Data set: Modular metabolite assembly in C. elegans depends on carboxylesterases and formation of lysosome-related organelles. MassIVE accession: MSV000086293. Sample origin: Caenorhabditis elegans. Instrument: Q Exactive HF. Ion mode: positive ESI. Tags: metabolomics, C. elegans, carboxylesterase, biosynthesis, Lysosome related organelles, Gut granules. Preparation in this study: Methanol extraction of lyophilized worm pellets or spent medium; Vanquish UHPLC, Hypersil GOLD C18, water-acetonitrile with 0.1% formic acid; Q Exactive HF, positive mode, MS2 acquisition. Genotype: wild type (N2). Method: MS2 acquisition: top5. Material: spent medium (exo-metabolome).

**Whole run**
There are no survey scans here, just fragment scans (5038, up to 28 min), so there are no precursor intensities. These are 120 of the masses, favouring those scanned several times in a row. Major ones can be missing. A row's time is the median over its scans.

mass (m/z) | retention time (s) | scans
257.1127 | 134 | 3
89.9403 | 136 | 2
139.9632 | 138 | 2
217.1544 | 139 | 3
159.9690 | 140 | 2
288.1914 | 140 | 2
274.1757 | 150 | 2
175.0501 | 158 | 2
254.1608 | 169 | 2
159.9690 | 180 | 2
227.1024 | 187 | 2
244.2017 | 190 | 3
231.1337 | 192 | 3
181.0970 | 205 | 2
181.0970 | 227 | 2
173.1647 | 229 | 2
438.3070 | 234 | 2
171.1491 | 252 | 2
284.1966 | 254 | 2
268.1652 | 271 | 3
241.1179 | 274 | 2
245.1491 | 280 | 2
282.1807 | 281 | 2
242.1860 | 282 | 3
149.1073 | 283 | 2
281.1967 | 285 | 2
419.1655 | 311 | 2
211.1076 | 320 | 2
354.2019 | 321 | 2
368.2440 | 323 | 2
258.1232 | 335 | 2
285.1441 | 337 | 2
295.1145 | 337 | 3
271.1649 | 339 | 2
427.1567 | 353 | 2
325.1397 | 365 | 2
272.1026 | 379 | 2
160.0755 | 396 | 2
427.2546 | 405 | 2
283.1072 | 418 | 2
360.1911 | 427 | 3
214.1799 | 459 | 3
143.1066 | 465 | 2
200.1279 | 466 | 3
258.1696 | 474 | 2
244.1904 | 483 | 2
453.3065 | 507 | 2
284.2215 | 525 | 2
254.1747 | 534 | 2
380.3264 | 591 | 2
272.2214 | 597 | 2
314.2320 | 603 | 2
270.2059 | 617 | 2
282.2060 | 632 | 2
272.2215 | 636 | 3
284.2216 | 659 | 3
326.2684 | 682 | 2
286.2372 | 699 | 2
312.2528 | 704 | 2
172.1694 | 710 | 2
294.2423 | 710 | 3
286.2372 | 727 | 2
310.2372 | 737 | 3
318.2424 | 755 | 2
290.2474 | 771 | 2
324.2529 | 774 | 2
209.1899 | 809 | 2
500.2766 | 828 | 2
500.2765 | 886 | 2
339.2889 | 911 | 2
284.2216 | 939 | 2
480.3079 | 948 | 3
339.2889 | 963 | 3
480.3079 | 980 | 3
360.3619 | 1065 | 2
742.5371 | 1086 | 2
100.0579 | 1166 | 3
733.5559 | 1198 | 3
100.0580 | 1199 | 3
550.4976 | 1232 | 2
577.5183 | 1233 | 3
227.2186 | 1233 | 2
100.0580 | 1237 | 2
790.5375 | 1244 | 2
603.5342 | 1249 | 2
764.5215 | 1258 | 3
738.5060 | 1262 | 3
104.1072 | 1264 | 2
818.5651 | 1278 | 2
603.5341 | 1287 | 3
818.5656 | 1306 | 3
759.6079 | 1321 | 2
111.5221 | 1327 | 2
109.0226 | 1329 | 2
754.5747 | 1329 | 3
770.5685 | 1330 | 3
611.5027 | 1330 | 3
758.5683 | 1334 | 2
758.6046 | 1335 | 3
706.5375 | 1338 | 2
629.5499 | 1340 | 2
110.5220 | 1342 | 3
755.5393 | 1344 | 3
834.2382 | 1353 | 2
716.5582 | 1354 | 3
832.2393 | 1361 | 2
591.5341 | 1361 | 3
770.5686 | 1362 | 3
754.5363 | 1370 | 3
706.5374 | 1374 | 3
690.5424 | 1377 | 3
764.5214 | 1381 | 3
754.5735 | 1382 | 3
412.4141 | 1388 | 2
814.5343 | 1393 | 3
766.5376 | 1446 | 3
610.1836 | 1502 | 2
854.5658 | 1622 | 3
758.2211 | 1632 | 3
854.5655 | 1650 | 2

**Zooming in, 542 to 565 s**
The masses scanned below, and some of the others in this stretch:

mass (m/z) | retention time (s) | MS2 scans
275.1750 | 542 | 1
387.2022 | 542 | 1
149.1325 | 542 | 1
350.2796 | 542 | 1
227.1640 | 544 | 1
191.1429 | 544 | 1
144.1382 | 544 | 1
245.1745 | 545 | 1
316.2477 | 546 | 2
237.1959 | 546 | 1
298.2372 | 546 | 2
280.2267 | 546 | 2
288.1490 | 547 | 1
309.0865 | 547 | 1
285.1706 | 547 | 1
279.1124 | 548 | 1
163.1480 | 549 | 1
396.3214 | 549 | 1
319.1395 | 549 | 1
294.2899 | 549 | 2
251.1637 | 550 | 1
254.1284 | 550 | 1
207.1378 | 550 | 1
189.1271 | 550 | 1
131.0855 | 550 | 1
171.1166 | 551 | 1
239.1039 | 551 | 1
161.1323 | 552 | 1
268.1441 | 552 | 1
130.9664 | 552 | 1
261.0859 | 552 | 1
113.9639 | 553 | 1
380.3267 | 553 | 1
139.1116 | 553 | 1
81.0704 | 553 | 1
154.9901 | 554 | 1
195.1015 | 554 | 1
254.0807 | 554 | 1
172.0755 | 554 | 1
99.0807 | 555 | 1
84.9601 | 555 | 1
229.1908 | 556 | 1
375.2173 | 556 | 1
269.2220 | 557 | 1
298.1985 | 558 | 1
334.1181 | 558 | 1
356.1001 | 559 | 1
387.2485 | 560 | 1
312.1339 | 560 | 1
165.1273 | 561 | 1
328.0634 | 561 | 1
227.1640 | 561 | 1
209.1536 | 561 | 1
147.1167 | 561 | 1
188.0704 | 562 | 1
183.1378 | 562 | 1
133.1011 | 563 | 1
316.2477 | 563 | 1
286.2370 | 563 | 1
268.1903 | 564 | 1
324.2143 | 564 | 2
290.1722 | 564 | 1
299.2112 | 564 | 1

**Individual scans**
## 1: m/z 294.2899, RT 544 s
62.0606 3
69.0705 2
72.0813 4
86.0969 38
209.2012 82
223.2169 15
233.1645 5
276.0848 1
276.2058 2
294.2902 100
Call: Fragment formulas: 223.2169 C14H27N2+, 209.2012 C13H25N2+, 86.0969 C5H12N+, 72.0813 C4H10N+. Tentative composition C18H36N3+.

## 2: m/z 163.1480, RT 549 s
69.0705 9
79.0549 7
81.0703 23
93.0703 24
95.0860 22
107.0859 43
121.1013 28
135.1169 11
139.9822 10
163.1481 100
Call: Fragments: 121.1013 C9H13+, 107.0859 C8H11+. Ion formula C12H19+; adduct and structure open.

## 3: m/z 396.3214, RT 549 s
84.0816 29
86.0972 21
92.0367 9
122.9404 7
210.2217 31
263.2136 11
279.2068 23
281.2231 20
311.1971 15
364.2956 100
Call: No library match. No confident formula. Precursor loses CH4O to 364.2956. Fragments with one fitting formula: 86.0972 C5H12N+. Commonly read as 86.0972 (leucine or isoleucine immonium), though other structures fit.

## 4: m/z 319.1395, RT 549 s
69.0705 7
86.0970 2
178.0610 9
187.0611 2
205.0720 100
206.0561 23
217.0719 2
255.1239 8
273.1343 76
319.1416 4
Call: Assigned ions: 206.0561 C9H8N3O3+, 205.0720 C9H9N4O2+. C15H19N4O4+; most likely C15H18N4O4 as [M+H]+. No structure assigned. Likely class: Carboxylic acids and derivatives.
Structure candidates for C15H18N4O4 [M+H]+, most likely first:
- CCC(C)C(NC(=O)c1ccc2nc(C)[nH]c(=O)c2n1)C(=O)O (in silico), p=15%
- something else, p=85%

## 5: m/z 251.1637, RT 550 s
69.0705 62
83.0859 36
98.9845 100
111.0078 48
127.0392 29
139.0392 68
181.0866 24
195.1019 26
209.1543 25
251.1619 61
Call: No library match. No confident formula. Precursor loses C2H2O to 209.1543, C4H8 to 195.1019. Fragments with one fitting formula: 139.0392 C7H7O3+, 127.0392 C6H7O3+, 111.0078 C5H3O3+, 83.0859 C6H11+, 69.0705 C5H9+.

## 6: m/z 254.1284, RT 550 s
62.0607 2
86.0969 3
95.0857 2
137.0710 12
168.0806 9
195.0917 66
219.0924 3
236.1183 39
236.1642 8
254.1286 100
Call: Fragments: 236.1183 C15H14N3+, 219.0924 C15H11N2+, 195.0917 C13H11N2+, 168.0806 C12H10N+, 137.0710 C7H9N2O+. Ion formula C15H16N3O+; adduct and structure open.

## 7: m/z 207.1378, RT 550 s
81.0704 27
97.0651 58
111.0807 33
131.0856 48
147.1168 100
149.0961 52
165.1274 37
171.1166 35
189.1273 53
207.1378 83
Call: Assigned ions: 189.1273 C13H17O+, 149.0961 C10H13O+, 147.1168 C11H15+, 97.0651 C6H9O+. Ion formula C13H19O2+; adduct and structure open.

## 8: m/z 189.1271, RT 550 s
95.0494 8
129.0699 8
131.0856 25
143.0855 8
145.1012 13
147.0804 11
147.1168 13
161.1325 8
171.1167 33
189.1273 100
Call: Peaks explained: 171.1167 C13H15+, 161.1325 C12H17+, 147.1168 C11H15+, 147.0804 C10H11O+, 145.1012 C11H13+, 131.0856 C10H11+. Ion formula C13H17O+; adduct and structure open.

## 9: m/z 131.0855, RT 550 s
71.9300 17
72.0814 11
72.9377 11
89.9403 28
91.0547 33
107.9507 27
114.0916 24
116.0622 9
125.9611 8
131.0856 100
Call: Tentative composition C10H11+.

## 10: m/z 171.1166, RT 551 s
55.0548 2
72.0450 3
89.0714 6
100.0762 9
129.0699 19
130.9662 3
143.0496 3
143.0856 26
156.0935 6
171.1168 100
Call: Fragments: 143.0856 C11H11+, 129.0699 C10H9+. Ion formula C13H15+; adduct and structure open.

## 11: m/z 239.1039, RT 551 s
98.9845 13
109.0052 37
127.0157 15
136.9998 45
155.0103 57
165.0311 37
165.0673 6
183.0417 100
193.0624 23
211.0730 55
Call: Fragments: 211.0730 C7H16O5P+, 183.0417 C5H12O5P+, 155.0103 C3H8O5P+, 136.9998 C3H6O4P+. Likely ethyl 2-diethoxyphosphorylpropanoate, CCOC(=O)C(C)P(=O)(OCC)OCC (C9H19O5P, [M+H]+). Likely class: Organic phosphonic acids and derivatives.
Structure candidates for C9H19O5P [M+H]+, most likely first:
- ethyl 2-diethoxyphosphorylpropanoate, CCOC(=O)C(C)P(=O)(OCC)OCC, p=80%
- something else, p=20%

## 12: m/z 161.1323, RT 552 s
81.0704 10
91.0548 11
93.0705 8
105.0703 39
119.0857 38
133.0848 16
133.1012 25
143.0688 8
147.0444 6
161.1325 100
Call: Assigned product ions: 133.1012 C10H13+, 119.0857 C9H11+, 105.0703 C8H9+, 93.0705 C7H9+, 91.0548 C7H7+, 81.0704 C6H9+. Ion formula C12H17+; adduct and structure open.

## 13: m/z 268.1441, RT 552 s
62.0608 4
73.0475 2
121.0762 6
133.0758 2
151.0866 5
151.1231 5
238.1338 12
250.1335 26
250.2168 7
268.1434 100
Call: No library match. No confident formula. Precursor loses H2O to 250.1335, CH2O to 238.1338. Fragments with one fitting formula: 151.1231 C9H15N2+, 121.0762 C7H9N2+.

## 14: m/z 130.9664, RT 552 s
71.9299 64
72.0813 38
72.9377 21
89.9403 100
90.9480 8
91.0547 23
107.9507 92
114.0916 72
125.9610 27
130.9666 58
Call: Likely inorganic or metal-containing ion.

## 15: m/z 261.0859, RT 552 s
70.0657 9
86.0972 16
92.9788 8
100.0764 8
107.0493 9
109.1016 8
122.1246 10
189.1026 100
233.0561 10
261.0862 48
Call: Appears at about the same time as scan 11, and together they fit one molecule, C9H19O5P, as [M+H]+ there and [M+Na]+ here. Going by this scan only: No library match. Candidate ion formulas, none certain: C13H13N2O4+, score 0.50. If right, neutral C13H12N2O4, [M+H]+. Under C13H13N2O4+: fragments: 233.0561 C11H9N2O4+, 189.1026 C11H13N2O+, 70.0657 C4H8N+.

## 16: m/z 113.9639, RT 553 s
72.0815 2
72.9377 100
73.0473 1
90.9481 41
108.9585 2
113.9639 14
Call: Probably not a sample metabolite as such: iron adduct ion, FeC2H4NO+.

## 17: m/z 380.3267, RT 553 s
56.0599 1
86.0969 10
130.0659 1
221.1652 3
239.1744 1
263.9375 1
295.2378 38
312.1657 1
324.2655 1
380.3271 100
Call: Peaks explained: 221.1652 C13H21N2O+, 86.0969 C5H12N+. Tentative composition C22H42N3O2+.

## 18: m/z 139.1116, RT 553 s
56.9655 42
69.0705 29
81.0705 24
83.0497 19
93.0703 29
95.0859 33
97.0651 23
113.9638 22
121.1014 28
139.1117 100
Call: Assigned ions: 95.0859 C7H11+, 93.0703 C7H9+, 69.0705 C5H9+. Ion formula C9H15O+; adduct and structure open.

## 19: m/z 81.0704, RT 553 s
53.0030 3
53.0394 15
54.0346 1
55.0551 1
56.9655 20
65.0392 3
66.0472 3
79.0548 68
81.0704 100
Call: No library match. No confident formula. Precursor loses C2H4 to 53.0394. Fragments with one fitting formula: 79.0548 C6H7+.

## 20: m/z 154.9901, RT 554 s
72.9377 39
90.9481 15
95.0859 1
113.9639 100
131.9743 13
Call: Likely inorganic or metal-containing ion.

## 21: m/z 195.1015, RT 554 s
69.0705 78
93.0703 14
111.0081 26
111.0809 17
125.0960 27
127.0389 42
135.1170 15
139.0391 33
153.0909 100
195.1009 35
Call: Ion formula C11H15O3+; adduct and structure open.

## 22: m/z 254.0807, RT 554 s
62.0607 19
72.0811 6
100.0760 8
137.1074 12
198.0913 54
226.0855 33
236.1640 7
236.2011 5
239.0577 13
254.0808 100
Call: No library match. No confident formula. Precursor loses CO to 226.0855. Fragments with one fitting formula: 137.1074 C8H13N2+, 100.0760 C5H10NO+, 72.0811 C4H10N+, 62.0607 C2H8NO+.

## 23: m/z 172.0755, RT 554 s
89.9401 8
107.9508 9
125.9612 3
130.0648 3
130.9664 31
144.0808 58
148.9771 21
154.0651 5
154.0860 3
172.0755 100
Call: Fragments: 154.0651 C11H8N+, 144.0808 C10H10N+, 130.0648 C9H8N+. Ion formula C11H10NO+; adduct and structure open.

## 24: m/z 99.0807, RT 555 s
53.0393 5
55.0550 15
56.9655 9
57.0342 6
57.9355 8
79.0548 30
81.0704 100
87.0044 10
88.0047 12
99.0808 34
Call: Fragments: 81.0704 C6H9+, 57.0342 C3H5O+, 55.0550 C4H7+, 53.0393 C4H5+. C6H11O+; most likely C6H10O as [M+H]+. No structure assigned.
Structure candidates for C6H10O [M+H]+, most likely first:
- Cyclohexanone, O=C1CCCCC1, p=10%
- something else, p=90%

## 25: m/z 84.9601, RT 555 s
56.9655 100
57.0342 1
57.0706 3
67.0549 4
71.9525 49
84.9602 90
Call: Likely inorganic or metal-containing ion.

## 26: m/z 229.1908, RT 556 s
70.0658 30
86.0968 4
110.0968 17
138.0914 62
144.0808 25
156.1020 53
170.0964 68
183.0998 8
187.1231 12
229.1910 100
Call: Tentative composition C12H25N2O2+.

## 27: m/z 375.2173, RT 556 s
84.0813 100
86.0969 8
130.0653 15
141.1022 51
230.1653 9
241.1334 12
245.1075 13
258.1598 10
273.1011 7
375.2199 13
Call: Fragments: 245.1075 C17H13N2+, 141.1022 C7H13N2O+, 130.0653 C9H8N+, 84.0813 C5H10N+. C23H27N4O+; most likely C23H26N4O as [M+H]+. No structure assigned.
Structure candidates for C23H26N4O [M+H]+, most likely first:
- NCCCCCNC(=O)C(c1c[nH]c2ccccc12)c1c[nH]c2ccccc12 (in silico), p=12%
- something else, p=88%

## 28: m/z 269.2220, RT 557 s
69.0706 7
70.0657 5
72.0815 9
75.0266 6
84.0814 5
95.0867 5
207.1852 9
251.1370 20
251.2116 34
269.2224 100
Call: Fragment formulas: 251.2116 C15H27N2O+, 207.1852 C13H23N2+, 72.0815 C4H10N+, 69.0706 C5H9+. Tentative composition C15H29N2O2+.

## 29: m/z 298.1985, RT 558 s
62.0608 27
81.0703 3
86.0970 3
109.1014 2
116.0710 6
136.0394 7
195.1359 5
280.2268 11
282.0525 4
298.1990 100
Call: C14H29NNaO4+; most likely C14H29NO4 as [M+Na]+. No structure assigned. Another ion of the same compound would help confirm this.

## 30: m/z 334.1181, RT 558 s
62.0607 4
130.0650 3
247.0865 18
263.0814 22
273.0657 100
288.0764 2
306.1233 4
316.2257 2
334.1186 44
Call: Fragments: 273.0657 C17H9N2O2+, 263.0814 C16H11N2O2+, 247.0865 C16H11N2O+. C19H16N3O3+; most likely C19H15N3O3 as [M+H]+. No structure assigned.

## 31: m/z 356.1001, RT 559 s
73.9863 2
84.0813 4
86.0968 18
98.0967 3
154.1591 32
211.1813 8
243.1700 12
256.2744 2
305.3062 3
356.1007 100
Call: Elutes with scan 30, and together they fit one molecule, C19H15N3O3, as [M+H]+ there and [M+Na]+ here. So this ion is probably C19H15N3NaO3+.

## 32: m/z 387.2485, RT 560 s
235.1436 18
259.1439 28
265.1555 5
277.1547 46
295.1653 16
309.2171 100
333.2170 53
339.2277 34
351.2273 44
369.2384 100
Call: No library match. No confident formula. Precursor loses H2O to 369.2384, 3 H2O to 333.2170.

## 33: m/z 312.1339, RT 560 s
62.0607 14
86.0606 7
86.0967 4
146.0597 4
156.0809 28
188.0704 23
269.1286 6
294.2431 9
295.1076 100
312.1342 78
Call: Fragments: 295.1076 C17H15N2O3+, 269.1286 C16H17N2O2+, 188.0704 C11H10NO2+, 156.0809 C11H10N+, 86.0606 C4H8NO+, 62.0607 C2H8NO+. C17H18N3O3+; most likely C17H17N3O3 as [M+H]+. No structure assigned.

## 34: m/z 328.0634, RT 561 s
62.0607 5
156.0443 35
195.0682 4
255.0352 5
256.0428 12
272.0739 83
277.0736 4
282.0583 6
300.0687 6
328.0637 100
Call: Fragment formulas: 272.0739 C15H14NO2S+, 156.0443 C10H6NO+. Tentative composition C17H14NO4S+.
Structure candidates for C17H13NO4S [M+H]+, most likely first:
- Pheofungin A, Cc1cc(O)c2c(c1)Sc1c(c(=O)oc3cc(O)cc(C)c13)N2, p=43%
- something else, p=57%

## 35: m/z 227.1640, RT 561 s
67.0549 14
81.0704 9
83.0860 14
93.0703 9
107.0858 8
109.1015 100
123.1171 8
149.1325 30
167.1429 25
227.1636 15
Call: Assigned ions: 167.1429 C11H19O+, 149.1325 C11H17+, 109.1015 C8H13+. Ion formula C13H23O3+; adduct and structure open.

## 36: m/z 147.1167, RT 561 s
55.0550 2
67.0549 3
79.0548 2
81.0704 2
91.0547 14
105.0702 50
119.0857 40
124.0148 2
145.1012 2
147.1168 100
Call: Fragment formulas: 119.0857 C9H11+, 105.0702 C8H9+, 91.0547 C7H7+, 81.0704 C6H9+, 67.0549 C5H7+, 55.0550 C4H7+. Ion formula C11H15+; adduct and structure open.

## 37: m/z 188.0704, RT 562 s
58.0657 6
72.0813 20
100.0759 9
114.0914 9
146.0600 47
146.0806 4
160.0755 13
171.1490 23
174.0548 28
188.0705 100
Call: Fragment formulas: 174.0548 C10H8NO2+, 146.0600 C9H8NO+. Ion formula C11H10NO2+; adduct and structure open.

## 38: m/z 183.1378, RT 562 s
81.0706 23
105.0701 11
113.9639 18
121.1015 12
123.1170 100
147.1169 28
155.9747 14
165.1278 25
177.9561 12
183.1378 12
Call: Fragment formulas: 165.1278 C11H17O+, 147.1169 C11H15+, 123.1170 C9H15+, 81.0706 C6H9+. C11H19O2+; most likely C11H18O2 as [M+H]+. No structure assigned.
Structure candidates for C11H18O2 [M+H]+, most likely first:
- CC1(C)CCCC2(C)OC(=O)CC12, p=9%
- 6-(3-hexenyl)tetrahydro-2H-pyran-2-one, CCC=CCCC1CCCC(=O)O1, p=7%
- something else, p=84%

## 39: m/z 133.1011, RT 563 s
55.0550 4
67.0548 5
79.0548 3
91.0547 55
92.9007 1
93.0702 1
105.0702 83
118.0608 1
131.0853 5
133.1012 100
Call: Fragment formulas: 105.0702 C8H9+, 91.0547 C7H7+. Ion formula C10H13+; adduct and structure open.

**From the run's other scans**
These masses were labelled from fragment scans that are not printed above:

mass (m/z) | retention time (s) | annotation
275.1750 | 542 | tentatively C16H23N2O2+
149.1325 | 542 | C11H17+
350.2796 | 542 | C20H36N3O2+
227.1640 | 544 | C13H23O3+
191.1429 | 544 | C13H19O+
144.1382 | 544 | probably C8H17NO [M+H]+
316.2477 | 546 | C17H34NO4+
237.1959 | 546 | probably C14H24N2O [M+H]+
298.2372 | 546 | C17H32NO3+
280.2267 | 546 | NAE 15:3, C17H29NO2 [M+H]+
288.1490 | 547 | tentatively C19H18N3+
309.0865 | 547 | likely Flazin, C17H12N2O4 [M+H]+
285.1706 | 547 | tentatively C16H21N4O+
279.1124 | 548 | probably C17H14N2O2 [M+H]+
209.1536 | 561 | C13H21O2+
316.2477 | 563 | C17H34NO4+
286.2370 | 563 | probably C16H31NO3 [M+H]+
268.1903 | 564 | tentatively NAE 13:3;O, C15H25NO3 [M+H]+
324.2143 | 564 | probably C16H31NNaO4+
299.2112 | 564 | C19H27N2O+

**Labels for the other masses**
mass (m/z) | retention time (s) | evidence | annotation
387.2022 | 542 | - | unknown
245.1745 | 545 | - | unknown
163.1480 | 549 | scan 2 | C12H19+
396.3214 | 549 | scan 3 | unknown
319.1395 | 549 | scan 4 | probably C15H18N4O4 [M+H]+
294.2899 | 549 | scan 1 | tentatively C18H36N3+
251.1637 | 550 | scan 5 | unknown
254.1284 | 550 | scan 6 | C15H16N3O+
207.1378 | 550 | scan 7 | C13H19O2+
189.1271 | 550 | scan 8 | C13H17O+
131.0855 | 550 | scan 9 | tentatively C10H11+
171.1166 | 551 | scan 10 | C13H15+
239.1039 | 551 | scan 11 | likely ethyl 2-diethoxyphosphorylpropanoate, C9H19O5P [M+H]+
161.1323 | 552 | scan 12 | C12H17+
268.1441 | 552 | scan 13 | unknown
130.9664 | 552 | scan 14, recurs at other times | probably an inorganic or metal-containing ion (perhaps background, or a peak's tail)
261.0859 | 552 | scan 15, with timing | probably [M+Na]+ of the molecule that gives 239.1039 (likely ethyl 2-diethoxyphosphorylpropanoate)
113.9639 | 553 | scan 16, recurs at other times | probably an iron adduct ion (perhaps background, or a peak's tail)
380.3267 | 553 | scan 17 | tentatively C22H42N3O2+
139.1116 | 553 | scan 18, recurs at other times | C9H15O+ (perhaps background, or a peak's tail)
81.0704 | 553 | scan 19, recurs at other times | unknown (perhaps background, or a peak's tail)
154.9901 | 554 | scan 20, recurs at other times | probably an inorganic or metal-containing ion (perhaps background, or a peak's tail)
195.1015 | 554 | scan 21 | C11H15O3+
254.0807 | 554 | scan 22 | unknown
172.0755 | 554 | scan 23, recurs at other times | probably C11H10NO+ (perhaps background, or a peak's tail)
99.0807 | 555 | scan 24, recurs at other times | probably C6H10O [M+H]+ (perhaps background, or a peak's tail)
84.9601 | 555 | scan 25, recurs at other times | probably an inorganic or metal-containing ion (perhaps background, or a peak's tail)
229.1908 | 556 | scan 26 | tentatively C12H25N2O2+
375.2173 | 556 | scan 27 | probably C23H26N4O [M+H]+
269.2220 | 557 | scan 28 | tentatively C15H29N2O2+
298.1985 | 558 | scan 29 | probably C14H29NO4 [M+Na]+
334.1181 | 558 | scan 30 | probably C19H15N3O3 [M+H]+
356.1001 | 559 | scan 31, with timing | probably [M+Na]+ of the molecule that gives 334.1181 (C19H15N3O3)
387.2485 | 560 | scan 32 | unknown
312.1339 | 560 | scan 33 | probably C17H17N3O3 [M+H]+
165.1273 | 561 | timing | probably [M+H-H2O]+ of the molecule that gives 183.1378 (C11H18O2)
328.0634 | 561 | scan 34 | tentatively C17H14NO4S+
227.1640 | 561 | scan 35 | C13H23O3+
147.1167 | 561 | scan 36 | C11H15+
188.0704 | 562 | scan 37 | C11H10NO2+
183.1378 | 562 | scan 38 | probably C11H18O2 [M+H]+
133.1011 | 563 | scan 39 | C10H13+
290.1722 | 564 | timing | probably [M+Na]+ of the molecule that gives 268.1903 (tentatively NAE 13:3;O)

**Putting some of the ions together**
- At 551 s, 2 masses probably come from one molecule, likely ethyl 2-diethoxyphosphorylpropanoate (C9H19O5P): 239.1039 [M+H]+ and 261.0859 [M+Na]+.
- At 558 s, 2 masses probably come from one molecule, C19H15N3O3: 334.1181 [M+H]+ and 356.1001 [M+Na]+.
- At 562 s, 2 masses probably come from one molecule, C11H18O2: 183.1378 [M+H]+ and 165.1273 [M+H-H2O]+.
- At 564 s, 2 masses probably come from one molecule, tentatively NAE 13:3;O (C15H25NO3): 268.1903 [M+H]+ and 290.1722 [M+Na]+.